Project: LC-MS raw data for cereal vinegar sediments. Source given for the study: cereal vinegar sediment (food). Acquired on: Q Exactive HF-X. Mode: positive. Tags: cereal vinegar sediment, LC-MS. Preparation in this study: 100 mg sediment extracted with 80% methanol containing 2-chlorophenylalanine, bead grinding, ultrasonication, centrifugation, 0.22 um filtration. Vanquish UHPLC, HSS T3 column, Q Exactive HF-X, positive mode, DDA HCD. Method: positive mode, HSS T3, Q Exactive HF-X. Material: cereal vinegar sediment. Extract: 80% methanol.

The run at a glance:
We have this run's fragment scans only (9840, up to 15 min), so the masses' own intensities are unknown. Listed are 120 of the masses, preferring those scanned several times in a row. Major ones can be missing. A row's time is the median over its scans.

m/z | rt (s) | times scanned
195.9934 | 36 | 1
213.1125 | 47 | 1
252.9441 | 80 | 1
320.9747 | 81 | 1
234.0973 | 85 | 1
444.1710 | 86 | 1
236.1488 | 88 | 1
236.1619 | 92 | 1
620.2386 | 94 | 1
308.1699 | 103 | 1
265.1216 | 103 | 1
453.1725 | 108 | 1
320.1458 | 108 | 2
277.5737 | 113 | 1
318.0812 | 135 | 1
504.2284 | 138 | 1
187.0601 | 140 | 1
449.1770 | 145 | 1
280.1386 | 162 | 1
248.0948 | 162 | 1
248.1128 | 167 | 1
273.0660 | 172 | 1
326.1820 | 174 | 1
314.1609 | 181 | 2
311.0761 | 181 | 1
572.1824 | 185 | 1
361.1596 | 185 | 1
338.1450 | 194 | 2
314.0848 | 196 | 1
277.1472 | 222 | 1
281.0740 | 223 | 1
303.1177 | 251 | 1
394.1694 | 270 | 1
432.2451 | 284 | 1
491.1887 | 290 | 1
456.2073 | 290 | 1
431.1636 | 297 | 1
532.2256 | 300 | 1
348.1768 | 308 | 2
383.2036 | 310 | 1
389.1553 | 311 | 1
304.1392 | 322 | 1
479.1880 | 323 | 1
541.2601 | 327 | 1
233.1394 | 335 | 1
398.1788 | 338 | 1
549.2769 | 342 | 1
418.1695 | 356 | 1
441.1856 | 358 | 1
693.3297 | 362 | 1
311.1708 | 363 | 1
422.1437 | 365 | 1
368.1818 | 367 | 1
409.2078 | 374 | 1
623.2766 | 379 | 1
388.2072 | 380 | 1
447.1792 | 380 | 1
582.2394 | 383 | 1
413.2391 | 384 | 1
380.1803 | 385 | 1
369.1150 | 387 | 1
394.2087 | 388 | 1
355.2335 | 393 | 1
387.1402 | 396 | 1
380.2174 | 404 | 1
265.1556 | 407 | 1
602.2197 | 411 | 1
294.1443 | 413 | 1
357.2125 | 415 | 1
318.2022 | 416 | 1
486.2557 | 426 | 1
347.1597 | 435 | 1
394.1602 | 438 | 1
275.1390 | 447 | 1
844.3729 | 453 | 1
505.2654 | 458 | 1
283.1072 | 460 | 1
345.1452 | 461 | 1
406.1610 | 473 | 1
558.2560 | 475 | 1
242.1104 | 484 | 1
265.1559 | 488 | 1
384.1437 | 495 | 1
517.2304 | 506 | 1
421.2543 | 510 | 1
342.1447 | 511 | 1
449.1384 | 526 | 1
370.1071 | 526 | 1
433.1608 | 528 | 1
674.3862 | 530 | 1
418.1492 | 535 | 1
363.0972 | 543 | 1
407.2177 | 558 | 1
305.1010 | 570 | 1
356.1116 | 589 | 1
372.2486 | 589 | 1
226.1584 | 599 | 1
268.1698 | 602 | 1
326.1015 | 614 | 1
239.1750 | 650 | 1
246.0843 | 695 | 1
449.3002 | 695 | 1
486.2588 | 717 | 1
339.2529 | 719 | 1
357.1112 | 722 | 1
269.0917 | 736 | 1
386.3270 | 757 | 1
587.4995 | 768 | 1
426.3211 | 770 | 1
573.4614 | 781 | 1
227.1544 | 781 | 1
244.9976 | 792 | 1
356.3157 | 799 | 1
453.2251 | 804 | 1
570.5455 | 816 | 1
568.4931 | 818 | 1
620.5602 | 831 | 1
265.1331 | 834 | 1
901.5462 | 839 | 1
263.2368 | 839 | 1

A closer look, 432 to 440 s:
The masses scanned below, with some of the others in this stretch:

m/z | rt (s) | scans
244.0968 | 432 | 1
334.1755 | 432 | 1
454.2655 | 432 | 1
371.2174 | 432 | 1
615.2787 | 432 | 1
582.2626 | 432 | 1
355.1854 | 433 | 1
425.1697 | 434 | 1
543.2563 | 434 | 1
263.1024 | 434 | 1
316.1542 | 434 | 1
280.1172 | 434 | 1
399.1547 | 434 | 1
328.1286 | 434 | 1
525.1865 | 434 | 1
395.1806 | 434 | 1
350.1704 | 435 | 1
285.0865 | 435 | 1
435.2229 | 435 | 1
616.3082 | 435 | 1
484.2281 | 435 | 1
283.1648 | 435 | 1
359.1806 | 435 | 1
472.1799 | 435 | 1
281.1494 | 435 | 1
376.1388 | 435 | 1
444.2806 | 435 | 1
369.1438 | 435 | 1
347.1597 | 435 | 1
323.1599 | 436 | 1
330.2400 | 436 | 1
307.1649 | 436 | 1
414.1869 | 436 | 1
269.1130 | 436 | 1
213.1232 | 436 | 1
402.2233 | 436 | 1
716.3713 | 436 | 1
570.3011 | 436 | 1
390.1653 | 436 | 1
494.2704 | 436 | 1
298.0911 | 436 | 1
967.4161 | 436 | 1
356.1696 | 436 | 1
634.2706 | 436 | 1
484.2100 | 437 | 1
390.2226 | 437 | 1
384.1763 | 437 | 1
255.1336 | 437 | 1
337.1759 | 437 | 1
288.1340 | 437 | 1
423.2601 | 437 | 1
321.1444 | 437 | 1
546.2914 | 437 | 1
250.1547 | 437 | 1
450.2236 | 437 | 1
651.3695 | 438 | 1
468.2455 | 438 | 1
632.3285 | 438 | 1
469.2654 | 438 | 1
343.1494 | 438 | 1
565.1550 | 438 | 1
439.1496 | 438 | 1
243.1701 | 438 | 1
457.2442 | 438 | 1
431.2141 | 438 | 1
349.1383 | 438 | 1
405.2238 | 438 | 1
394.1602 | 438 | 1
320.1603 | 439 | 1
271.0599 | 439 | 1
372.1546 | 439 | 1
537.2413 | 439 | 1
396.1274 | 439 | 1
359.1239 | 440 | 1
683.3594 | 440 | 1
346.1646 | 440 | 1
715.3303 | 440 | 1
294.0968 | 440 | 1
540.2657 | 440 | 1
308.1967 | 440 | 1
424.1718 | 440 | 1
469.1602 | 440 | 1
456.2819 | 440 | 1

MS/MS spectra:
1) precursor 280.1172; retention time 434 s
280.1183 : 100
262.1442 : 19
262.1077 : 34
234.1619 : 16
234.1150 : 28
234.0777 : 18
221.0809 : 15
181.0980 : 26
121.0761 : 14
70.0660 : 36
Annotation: Ion C14H18NO5+, likely [M+H]+ of C14H17NO5; structure open. This scan alone may not settle the call.
Assigned peaks:
- 70.0660 C4H8N+
- 221.0809 C12H13O4+ (C2H5NO lost)
- 234.0777 C12H12NO4+ (C2H6O lost)
- 262.1077 C14H16NO4+ (H2O lost)
- 280.1183 precursor

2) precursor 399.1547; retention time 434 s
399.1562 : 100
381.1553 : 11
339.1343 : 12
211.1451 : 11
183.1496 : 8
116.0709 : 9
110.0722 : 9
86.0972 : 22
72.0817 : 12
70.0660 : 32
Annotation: Ion formula probably C21H23N2O6+. This ion alone may not settle the call.
Assigned peaks:
- 70.0660 C4H8N+
- 72.0817 C4H10N+
- 86.0972 C5H12N+
- 116.0709 C5H10NO2+
- 339.1343 C19H19N2O4+ (C2H4O2 lost)
- 399.1562 precursor

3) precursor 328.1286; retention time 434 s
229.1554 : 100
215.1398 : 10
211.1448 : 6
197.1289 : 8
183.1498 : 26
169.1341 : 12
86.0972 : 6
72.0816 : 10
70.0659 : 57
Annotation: Fragments with one fitting formula: 169.1341 C9H17N2O+, 86.0972 C5H12N+, 72.0816 C4H10N+, 70.0659 C4H8N+. Commonly read as 70.0659 (proline immonium), though other structures fit.

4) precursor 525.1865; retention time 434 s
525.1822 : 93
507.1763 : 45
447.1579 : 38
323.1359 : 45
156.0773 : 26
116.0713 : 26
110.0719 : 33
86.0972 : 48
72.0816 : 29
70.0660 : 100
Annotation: Fragments with one fitting formula: 156.0773 C6H10N3O2+, 116.0713 C5H10NO2+, 110.0719 C5H8N3+, 86.0972 C5H12N+, 72.0816 C4H10N+, 70.0660 C4H8N+. Commonly read as 110.0719 (histidine immonium), 86.0972 (leucine or isoleucine immonium), 70.0660 (proline immonium), though other structures fit.

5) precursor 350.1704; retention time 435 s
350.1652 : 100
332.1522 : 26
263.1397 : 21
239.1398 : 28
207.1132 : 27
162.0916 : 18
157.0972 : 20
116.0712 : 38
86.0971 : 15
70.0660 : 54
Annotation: Ranked ion formulas (unconfirmed): C17H24N3O5+, score 0.24. Fragments with one fitting formula: 116.0712 C5H10NO2+, 86.0971 C5H12N+, 70.0660 C4H8N+. Commonly read as 86.0971 (leucine or isoleucine immonium), 70.0660 (proline immonium), though other structures fit.

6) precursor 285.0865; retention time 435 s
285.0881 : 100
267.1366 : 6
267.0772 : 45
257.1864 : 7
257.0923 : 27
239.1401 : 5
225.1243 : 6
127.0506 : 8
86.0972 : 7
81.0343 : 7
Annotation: Ranked ion formulas (unconfirmed): C10H14ClN6O2+, score 0.09. Neutral losses: H2O to 267.0772, CO to 257.0923. Fragments with one fitting formula: 127.0506 C5H7N2O2+, 86.0972 C5H12N+, 81.0343 C5H5O+.

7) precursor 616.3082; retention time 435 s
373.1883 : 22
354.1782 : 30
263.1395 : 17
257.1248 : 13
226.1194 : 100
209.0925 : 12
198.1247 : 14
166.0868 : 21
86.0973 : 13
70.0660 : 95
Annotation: Tentatively NC(=O)CCC(NC(=O)C1CCCN1)C(=O)NC(CCC(N)=O)C(=O)N1CCCC1C(=O)NC(Cc1ccccc1)C(=O)O or a related isomer (C29H41N7O8, [M+H]+). Class: Polypeptides.
Assigned peaks:
- 70.0660 C4H8N+
- 86.0973 C5H12N+
- 166.0868 C9H12NO2+
- 198.1247 C9H16N3O2+
- 209.0925 C10H13N2O3+
- 226.1194 C10H16N3O3+
- 263.1395 C14H19N2O3+
- 354.1782 C15H24N5O5+

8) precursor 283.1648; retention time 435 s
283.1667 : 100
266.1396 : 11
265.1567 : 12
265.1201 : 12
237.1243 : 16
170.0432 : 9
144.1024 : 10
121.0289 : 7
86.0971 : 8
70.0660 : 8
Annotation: Ion formula probably C14H23N2O4+.
Assigned peaks:
- 70.0660 C4H8N+
- 86.0971 C5H12N+ (C9H11NO4 lost)
- 121.0289 C7H5O2+ (C7H18N2O2 lost)
- 144.1024 C7H14NO2+ (C7H9NO2 lost)
- 237.1243 C12H17N2O3+ (C2H6O lost)
- 265.1567 C14H21N2O3+ (H2O lost)
- 266.1396 C14H20NO4+ (NH3 lost)
- 283.1667 precursor

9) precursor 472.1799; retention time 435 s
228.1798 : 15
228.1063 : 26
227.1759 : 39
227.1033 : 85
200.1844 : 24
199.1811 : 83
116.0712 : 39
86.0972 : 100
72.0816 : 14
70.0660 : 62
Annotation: Fragments with one fitting formula: 116.0712 C5H10NO2+, 86.0972 C5H12N+, 72.0816 C4H10N+, 70.0660 C4H8N+. Commonly read as 86.0972 (leucine or isoleucine immonium), 70.0660 (proline immonium), though other structures fit.

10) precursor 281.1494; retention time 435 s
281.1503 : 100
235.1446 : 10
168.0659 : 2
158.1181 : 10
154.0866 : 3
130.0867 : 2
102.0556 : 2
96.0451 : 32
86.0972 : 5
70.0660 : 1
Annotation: The ion is C14H21N2O4+. Class: Carboxylic acids and derivatives.
Assigned peaks:
- 70.0660 C4H8N+
- 86.0972 C5H12N+ (C9H9NO4 lost)
- 96.0451 C5H6NO+ (C9H15NO3 lost)
- 102.0556 C4H8NO2+ (C10H13NO2 lost)
- 130.0867 C6H12NO2+ (C8H9NO2 lost)
- 154.0866 C8H12NO2+ (C6H9NO2 lost)
- 158.1181 C8H16NO2+ (C6H5NO2 lost)
- 168.0659 C8H10NO3+ (C6H11NO lost)
- 235.1446 C13H19N2O2+ (CH2O2 lost)
- 281.1503 precursor

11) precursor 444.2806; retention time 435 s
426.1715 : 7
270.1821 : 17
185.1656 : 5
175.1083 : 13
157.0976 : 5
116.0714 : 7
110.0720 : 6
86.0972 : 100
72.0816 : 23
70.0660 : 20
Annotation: Fragments with one fitting formula: 116.0714 C5H10NO2+, 110.0720 C5H8N3+, 86.0972 C5H12N+, 72.0816 C4H10N+, 70.0660 C4H8N+. Commonly read as 86.0972 (leucine or isoleucine immonium), 70.0660 (proline immonium), though other structures fit.

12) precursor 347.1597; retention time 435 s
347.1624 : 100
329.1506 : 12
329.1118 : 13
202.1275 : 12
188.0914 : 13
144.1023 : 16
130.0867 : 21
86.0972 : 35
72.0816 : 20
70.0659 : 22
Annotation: Ion formula probably C18H23N2O5+.
Assigned peaks:
- 70.0659 C4H8N+
- 72.0816 C4H10N+
- 86.0972 C5H12N+
- 130.0867 C6H12NO2+
- 144.1023 C7H14NO2+
- 329.1506 C18H21N2O4+ (H2O lost)
- 347.1624 precursor

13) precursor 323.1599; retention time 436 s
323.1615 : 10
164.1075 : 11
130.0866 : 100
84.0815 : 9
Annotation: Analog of H-Leu-Phe-OH (CC(C)CC(N)C(=O)NC(Cc1ccccc1)C(=O)O); mass difference +43.9898, +CO2. So [M+H]+ of C16H22N2O5. Treat the relationship as a lead only.
Assigned peaks:
- 84.0815 C5H10N+
- 130.0866 C6H12NO2+ (C10H11NO3 lost)
- 323.1615 precursor

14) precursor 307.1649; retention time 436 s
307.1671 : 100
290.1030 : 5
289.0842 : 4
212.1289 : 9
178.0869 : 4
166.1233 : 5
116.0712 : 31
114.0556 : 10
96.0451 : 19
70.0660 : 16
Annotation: The ion is C16H23N2O4+. Class: Carboxylic acids and derivatives.
Assigned peaks:
- 70.0660 C4H8N+
- 96.0451 C5H6NO+
- 114.0556 C5H8NO2+ (C11H15NO2 lost)
- 116.0712 C5H10NO2+ (C11H13NO2 lost)
- 166.1233 C10H16NO+ (C6H7NO3 lost)
- 178.0869 C10H12NO2+ (C6H11NO2 lost)
- 212.1289 C11H18NO3+ (C5H5NO lost)
- 307.1671 precursor

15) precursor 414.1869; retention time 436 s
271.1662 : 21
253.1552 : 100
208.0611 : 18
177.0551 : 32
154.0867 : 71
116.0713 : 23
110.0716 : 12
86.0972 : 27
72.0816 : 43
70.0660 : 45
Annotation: Ranked ion formulas (unconfirmed): C18H28N3O8+, score 0.45. Fragments with one fitting formula: 154.0867 C8H12NO2+, 116.0713 C5H10NO2+, 110.0716 C5H8N3+, 86.0972 C5H12N+, 72.0816 C4H10N+, 70.0660 C4H8N+. Commonly read as 86.0972 (leucine or isoleucine immonium), 70.0660 (proline immonium), though other structures fit.

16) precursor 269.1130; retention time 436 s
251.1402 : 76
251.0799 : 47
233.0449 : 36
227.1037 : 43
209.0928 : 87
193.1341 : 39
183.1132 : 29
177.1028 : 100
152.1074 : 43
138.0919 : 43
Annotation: The ion is C12H17N2O5+.
Assigned peaks:
- 138.0919 C8H12NO+ (C4H5NO4 lost)
- 152.1074 C9H14NO+ (C3H3NO4 lost)
- 177.1028 C10H13N2O+ (C2H4O4 lost)
- 183.1132 C9H15N2O2+ (C3H2O3 lost)
- 209.0928 C10H13N2O3+ (C2H4O2 lost)
- 227.1037 C10H15N2O4+ (C2H2O lost)
- 251.0799 C12H13NO5+•

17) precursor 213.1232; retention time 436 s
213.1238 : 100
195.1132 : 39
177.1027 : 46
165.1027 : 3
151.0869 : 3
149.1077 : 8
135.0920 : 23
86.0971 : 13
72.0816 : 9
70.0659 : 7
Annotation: The ion is C10H17N2O3+. Class: Diazines. May be an in-source fragment.
Assigned peaks:
- 70.0659 C4H8N+ (C6H9NO3 lost)
- 72.0816 C4H10N+ (C6H7NO3 lost)
- 86.0971 C5H12N+ (C5H5NO3 lost)
- 135.0920 C8H11N2+ (C2H6O3 lost)
- 149.1077 C9H13N2+ (CH2O2 + H2O lost)
- 151.0869 C8H11N2O+ (C2H6O2 lost)
- 165.1027 C9H13N2O+ (CH4O2 lost)
- 177.1027 C10H13N2O+ (2 H2O lost)
- 195.1132 C10H15N2O2+ (H2O lost)
- 213.1238 precursor

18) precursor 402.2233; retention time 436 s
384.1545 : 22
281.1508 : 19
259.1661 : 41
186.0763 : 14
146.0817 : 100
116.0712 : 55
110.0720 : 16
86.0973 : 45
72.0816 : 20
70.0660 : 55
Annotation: Ion C18H32N3O7+, likely [M+H]+ of C18H31N3O7; structure open. Class: Carboxylic acids and derivatives.
Assigned peaks:
- 70.0660 C4H8N+
- 72.0816 C4H10N+
- 86.0973 C5H12N+
- 110.0720 C5H8N3+
- 116.0712 C5H10NO2+
- 146.0817 C6H12NO3+
- 186.0763 C8H12NO4+
- 259.1661 C12H23N2O4+ (C6H9NO3 lost)
- 281.1508 C14H21N2O4+ (C4H11NO3 lost)

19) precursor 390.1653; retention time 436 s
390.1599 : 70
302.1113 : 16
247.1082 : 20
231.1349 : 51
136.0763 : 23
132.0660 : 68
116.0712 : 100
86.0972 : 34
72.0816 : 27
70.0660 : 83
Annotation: Ranked ion formulas (unconfirmed): C19H24N3O6+, score 0.24. Fragments with one fitting formula: 136.0763 C8H10NO+, 132.0660 C5H10NO3+, 116.0712 C5H10NO2+, 86.0972 C5H12N+, 72.0816 C4H10N+, 70.0660 C4H8N+. Commonly read as 136.0763 (tyrosine immonium), 86.0972 (leucine or isoleucine immonium), 70.0660 (proline immonium), though other structures fit.

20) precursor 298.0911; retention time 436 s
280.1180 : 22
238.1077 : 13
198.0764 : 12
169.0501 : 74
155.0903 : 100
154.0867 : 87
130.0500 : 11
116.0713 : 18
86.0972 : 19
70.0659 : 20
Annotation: Neutral losses: C5H7NO3 to 169.0501. Fragments with one fitting formula: 154.0867 C8H12NO2+, 130.0500 C5H8NO3+, 116.0713 C5H10NO2+, 86.0972 C5H12N+, 70.0659 C4H8N+. Commonly read as 86.0972 (leucine or isoleucine immonium), 70.0659 (proline immonium), though other structures fit.

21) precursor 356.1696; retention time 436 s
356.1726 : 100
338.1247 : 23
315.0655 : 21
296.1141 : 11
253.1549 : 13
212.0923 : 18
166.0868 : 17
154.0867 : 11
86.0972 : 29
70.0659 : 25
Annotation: Fragments with one fitting formula: 154.0867 C8H12NO2+, 86.0972 C5H12N+, 70.0659 C4H8N+. Commonly read as 86.0972 (leucine or isoleucine immonium), 70.0659 (proline immonium), though other structures fit.

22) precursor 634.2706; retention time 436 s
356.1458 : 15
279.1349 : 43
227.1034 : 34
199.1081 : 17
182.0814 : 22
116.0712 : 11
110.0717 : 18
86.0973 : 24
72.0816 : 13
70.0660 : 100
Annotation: Fragments with one fitting formula: 116.0712 C5H10NO2+, 110.0717 C5H8N3+, 86.0973 C5H12N+, 72.0816 C4H10N+, 70.0660 C4H8N+. Commonly read as 110.0717 (histidine immonium), 86.0973 (leucine or isoleucine immonium), 70.0660 (proline immonium), though other structures fit.

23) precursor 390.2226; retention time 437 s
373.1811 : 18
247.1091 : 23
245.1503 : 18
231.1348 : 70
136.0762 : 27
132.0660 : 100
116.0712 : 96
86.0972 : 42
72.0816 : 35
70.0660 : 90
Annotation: Ranked ion formulas (unconfirmed): C17H32N3O7+, score 0.09. Fragments with one fitting formula: 136.0762 C8H10NO+, 132.0660 C5H10NO3+, 116.0712 C5H10NO2+, 86.0972 C5H12N+, 72.0816 C4H10N+, 70.0660 C4H8N+. Commonly read as 136.0762 (tyrosine immonium), 86.0972 (leucine or isoleucine immonium), 70.0660 (proline immonium), though other structures fit.

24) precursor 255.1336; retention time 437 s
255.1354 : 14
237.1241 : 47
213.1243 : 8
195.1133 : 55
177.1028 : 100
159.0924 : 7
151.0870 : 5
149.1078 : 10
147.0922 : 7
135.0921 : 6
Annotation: The ion is C12H19N2O4+.
Assigned peaks:
- 135.0921 C8H11N2+ (C4H8O4 lost)
- 147.0922 C9H11N2+ (C3H8O4 lost)
- 149.1078 C9H13N2+ (C3H6O4 lost)
- 151.0870 C8H11N2O+ (C4H8O3 lost)
- 159.0924 C10H11N2+
- 177.1028 C10H13N2O+ (C2H6O3 lost)
- 195.1133 C10H15N2O2+ (C2H4O2 lost)
- 213.1243 C10H17N2O3+ (C2H2O lost)
- 237.1241 C12H17N2O3+ (H2O lost)
- 255.1354 precursor

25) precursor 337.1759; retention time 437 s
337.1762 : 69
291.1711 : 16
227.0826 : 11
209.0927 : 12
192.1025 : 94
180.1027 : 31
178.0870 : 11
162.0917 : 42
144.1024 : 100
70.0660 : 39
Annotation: The ion is C17H25N2O5+.
Assigned peaks:
- 70.0660 C4H8N+
- 144.1024 C7H14NO2+ (C10H11NO3 lost)
- 162.0917 C10H12NO+ (C7H13NO4 lost)
- 178.0870 C10H12NO2+ (C7H13NO3 lost)
- 180.1027 C10H14NO2+ (C7H11NO3 lost)
- 192.1025 C11H14NO2+ (C6H11NO3 lost)
- 209.0927 C10H13N2O3+ (C7H12O2 lost)
- 291.1711 C16H23N2O3+ (CH2O2 lost)
- 337.1762 precursor

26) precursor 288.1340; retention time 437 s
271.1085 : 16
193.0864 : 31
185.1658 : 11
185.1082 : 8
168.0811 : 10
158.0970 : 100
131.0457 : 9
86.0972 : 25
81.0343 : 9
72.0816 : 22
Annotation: The ion is C15H18N3O3+.
Assigned peaks:
- 72.0816 C4H10N+
- 81.0343 C5H5O+
- 86.0972 C5H12N+
- 131.0457 C4H7N2O3+ (C11H11N lost)
- 158.0970 C11H12N+ (C4H6N2O3 lost)
- 168.0811 C12H10N+ (C3H8N2O3 lost)
- 185.1082 C12H13N2+ (C3H5NO3 lost)
- 193.0864 C11H13O3+ (C4H5N3 lost)
- 271.1085 C15H15N2O3+ (NH3 lost)

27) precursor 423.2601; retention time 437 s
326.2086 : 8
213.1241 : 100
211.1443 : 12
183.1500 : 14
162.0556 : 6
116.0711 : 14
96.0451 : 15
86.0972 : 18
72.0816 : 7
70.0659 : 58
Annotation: Ion C21H35N4O5+, likely [M+H]+ of C21H34N4O5; structure open.
Assigned peaks:
- 70.0659 C4H8N+
- 72.0816 C4H10N+
- 86.0972 C5H12N+
- 96.0451 C5H6NO+
- 116.0711 C5H10NO2+
- 162.0556 C9H8NO2+
- 183.1500 C10H19N2O+
- 211.1443 C11H19N2O2+
- 213.1241 C10H17N2O3+
- 326.2086 C16H28N3O4+ (C5H7NO lost)

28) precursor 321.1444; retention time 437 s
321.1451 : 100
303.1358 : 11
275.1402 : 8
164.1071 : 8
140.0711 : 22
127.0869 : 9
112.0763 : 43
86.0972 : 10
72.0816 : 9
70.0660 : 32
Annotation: The ion is C16H21N2O5+. Class: Carboxylic acids and derivatives.
Assigned peaks:
- 70.0660 C4H8N+
- 72.0816 C4H10N+
- 86.0972 C5H12N+
- 112.0763 C6H10NO+
- 127.0869 C6H11N2O+ (C10H10O4 lost)
- 140.0711 C7H10NO2+ (C9H11NO3 lost)
- 164.1071 C10H14NO+ (C6H7NO4 lost)
- 275.1402 C15H19N2O3+ (CH2O2 lost)
- 303.1358 C16H19N2O4+ (H2O lost)
- 321.1451 precursor

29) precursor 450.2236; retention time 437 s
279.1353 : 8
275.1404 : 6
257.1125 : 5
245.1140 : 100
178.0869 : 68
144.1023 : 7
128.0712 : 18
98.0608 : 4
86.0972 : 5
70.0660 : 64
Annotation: Ion C22H32N3O7+, likely [M+H]+ of C22H31N3O7; structure open.
Assigned peaks:
- 70.0660 C4H8N+
- 86.0972 C5H12N+
- 98.0608 C5H8NO+
- 128.0712 C6H10NO2+
- 144.1023 C7H14NO2+
- 178.0869 C10H12NO2+
- 245.1140 C10H17N2O5+
- 275.1404 C15H19N2O3+ (C7H13NO4 lost)
- 279.1353 C14H19N2O4+ (C8H13NO3 lost)

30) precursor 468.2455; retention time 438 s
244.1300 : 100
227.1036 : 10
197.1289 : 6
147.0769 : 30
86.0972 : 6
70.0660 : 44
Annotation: The ion is C21H34N5O7+. Class: Polypeptides.
Assigned peaks:
- 70.0660 C4H8N+
- 86.0972 C5H12N+
- 147.0769 C5H11N2O3+
- 197.1289 C10H17N2O2+
- 227.1036 C10H15N2O4+
- 244.1300 C10H18N3O4+

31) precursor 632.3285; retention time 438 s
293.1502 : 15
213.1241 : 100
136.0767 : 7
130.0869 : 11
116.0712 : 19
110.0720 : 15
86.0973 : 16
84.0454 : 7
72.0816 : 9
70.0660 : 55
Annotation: The ion is C31H46N5O9+.
Assigned peaks:
- 70.0660 C4H8N+
- 72.0816 C4H10N+
- 84.0454 C4H6NO+
- 86.0973 C5H12N+
- 110.0720 C5H8N3+
- 116.0712 C5H10NO2+
- 130.0869 C6H12NO2+
- 136.0767 C8H10NO+
- 213.1241 C10H17N2O3+
- 293.1502 C15H21N2O4+

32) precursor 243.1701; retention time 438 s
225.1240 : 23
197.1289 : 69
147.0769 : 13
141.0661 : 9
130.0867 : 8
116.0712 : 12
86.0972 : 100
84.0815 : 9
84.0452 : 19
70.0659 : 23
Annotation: The ion is C12H23N2O3+.
Assigned peaks:
- 70.0659 C4H8N+ (C8H15NO3 lost)
- 84.0452 C4H6NO+ (C8H17NO2 lost)
- 84.0815 C5H10N+ (C7H13NO3 lost)
- 86.0972 C5H12N+ (C7H11NO3 lost)
- 116.0712 C5H10NO2+ (C7H13NO lost)
- 130.0867 C6H12NO2+ (C6H11NO lost)
- 141.0661 C6H9N2O2+ (C6H14O lost)
- 147.0769 C5H11N2O3+ (C7H12 lost)
- 197.1289 C10H17N2O2+ (C2H6O lost)

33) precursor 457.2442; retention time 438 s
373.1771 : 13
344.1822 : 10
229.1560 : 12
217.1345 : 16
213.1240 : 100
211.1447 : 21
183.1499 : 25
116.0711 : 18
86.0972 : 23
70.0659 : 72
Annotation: Ion C24H33N4O5+, likely [M+H]+ of C24H32N4O5; structure open.
Assigned peaks:
- 70.0659 C4H8N+
- 86.0972 C5H12N+
- 116.0711 C5H10NO2+
- 183.1499 C10H19N2O+
- 211.1447 C11H19N2O2+
- 213.1240 C10H17N2O3+
- 217.1345 C13H17N2O+
- 229.1560 C11H21N2O3+
- 373.1771 C20H25N2O5+ (C4H8N2 lost)
Candidates for C24H32N4O5 [M+H]+, with the chance of each:
- O=C(NC(Cc1ccccc1)C(=O)N1CCCC1C(=O)N1CCCC1C(=O)O)C1CCCN1 (in silico) (0.11)
- NC(Cc1ccccc1)C(=O)N1CCCC1C(=O)N1CCCC1C(=O)N1CCCC1C(=O)O (in silico) (0.06)
- something else (0.83)

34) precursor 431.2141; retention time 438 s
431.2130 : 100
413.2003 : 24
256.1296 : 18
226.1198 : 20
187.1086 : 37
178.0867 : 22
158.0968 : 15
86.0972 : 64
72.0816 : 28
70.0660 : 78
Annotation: Ranked ion formulas (unconfirmed): C18H31N4O8+, score 0.13. Fragments with one fitting formula: 158.0968 C11H12N+, 86.0972 C5H12N+, 72.0816 C4H10N+, 70.0660 C4H8N+. Commonly read as 86.0972 (leucine or isoleucine immonium), 70.0660 (proline immonium), though other structures fit.

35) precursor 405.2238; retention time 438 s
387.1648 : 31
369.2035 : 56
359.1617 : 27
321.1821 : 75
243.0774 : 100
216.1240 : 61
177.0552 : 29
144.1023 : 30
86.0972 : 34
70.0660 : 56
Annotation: Neutral losses: 2 H2O to 369.2035. Fragments with one fitting formula: 144.1023 C7H14NO2+, 86.0972 C5H12N+. Commonly read as 86.0972 (leucine or isoleucine immonium), though other structures fit.

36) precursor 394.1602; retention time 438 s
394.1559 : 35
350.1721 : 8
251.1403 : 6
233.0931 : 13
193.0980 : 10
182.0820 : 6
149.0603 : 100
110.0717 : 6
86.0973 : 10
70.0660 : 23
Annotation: Ranked ion formulas (unconfirmed): C18H24N3O7+, score 0.26. Fragments with one fitting formula: 110.0717 C5H8N3+, 86.0973 C5H12N+, 70.0660 C4H8N+. Commonly read as 70.0660 (proline immonium), though other structures fit.

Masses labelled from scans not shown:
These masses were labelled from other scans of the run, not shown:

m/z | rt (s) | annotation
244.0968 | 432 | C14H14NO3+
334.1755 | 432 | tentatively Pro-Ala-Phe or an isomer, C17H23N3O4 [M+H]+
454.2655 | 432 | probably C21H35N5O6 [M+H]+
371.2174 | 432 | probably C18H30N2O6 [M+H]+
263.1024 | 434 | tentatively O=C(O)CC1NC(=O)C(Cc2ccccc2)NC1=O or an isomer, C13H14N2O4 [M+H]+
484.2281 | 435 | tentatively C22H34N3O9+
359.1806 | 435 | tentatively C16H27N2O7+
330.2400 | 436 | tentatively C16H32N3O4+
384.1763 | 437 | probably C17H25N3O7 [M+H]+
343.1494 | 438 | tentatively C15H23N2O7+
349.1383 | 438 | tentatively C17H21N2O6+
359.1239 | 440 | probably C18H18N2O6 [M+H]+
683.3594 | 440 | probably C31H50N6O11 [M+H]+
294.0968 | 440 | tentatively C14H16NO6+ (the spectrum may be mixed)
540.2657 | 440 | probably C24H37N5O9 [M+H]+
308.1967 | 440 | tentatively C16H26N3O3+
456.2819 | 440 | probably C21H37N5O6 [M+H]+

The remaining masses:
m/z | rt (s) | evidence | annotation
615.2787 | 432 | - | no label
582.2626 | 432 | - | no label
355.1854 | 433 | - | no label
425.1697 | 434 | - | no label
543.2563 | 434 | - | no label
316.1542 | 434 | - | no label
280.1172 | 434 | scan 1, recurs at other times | probably C14H17NO5 [M+H]+ (perhaps background, or a peak's tail)
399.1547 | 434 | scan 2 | tentatively C21H23N2O6+
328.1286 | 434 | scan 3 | no label
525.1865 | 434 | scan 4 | no label
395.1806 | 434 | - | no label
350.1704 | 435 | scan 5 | no label
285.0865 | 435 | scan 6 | no label
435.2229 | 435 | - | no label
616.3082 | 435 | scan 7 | tentatively NC(=O)CCC(NC(=O)C1CCCN1)C(=O)NC(CCC(N)=O)C(=O)N1CCCC1C(=O)NC(Cc1ccccc1)C(=O)O or an isomer, C29H41N7O8 [M+H]+
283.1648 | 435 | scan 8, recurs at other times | tentatively C14H23N2O4+ (perhaps background, or a peak's tail)
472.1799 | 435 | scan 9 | no label
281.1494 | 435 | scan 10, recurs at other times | C14H21N2O4+ (perhaps background, or a peak's tail)
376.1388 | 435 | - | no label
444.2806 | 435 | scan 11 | no label
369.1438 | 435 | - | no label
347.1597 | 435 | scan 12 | tentatively C18H23N2O5+
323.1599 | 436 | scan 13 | probably C16H22N2O5 [M+H]+
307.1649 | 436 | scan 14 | C16H23N2O4+
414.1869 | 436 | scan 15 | no label
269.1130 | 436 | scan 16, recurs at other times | C12H17N2O5+ (perhaps background, or a peak's tail)
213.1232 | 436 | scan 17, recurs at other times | C10H17N2O3+ (perhaps background, or a peak's tail)
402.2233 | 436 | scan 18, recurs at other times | probably C18H31N3O7 [M+H]+ (perhaps background, or a peak's tail)
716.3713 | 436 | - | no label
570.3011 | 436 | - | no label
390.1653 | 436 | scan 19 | no label
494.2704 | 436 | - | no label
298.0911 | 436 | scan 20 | no label
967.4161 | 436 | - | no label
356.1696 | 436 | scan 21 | no label
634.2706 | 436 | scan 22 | no label
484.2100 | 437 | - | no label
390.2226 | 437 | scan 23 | no label
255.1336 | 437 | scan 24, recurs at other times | C12H19N2O4+ (perhaps background, or a peak's tail)
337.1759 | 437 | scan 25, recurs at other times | C17H25N2O5+ (perhaps background, or a peak's tail)
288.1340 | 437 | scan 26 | C15H18N3O3+
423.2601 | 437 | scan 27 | probably C21H34N4O5 [M+H]+
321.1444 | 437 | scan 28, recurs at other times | C16H21N2O5+ (perhaps background, or a peak's tail)
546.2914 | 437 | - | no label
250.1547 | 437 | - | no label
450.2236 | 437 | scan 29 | probably C22H31N3O7 [M+H]+
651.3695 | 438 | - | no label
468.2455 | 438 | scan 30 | C21H34N5O7+
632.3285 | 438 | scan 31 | C31H46N5O9+
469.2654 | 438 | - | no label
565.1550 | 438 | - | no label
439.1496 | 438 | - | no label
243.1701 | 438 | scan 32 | C12H23N2O3+
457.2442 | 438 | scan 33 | probably C24H32N4O5 [M+H]+
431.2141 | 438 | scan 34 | no label
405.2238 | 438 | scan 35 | no label
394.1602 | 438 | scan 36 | no label
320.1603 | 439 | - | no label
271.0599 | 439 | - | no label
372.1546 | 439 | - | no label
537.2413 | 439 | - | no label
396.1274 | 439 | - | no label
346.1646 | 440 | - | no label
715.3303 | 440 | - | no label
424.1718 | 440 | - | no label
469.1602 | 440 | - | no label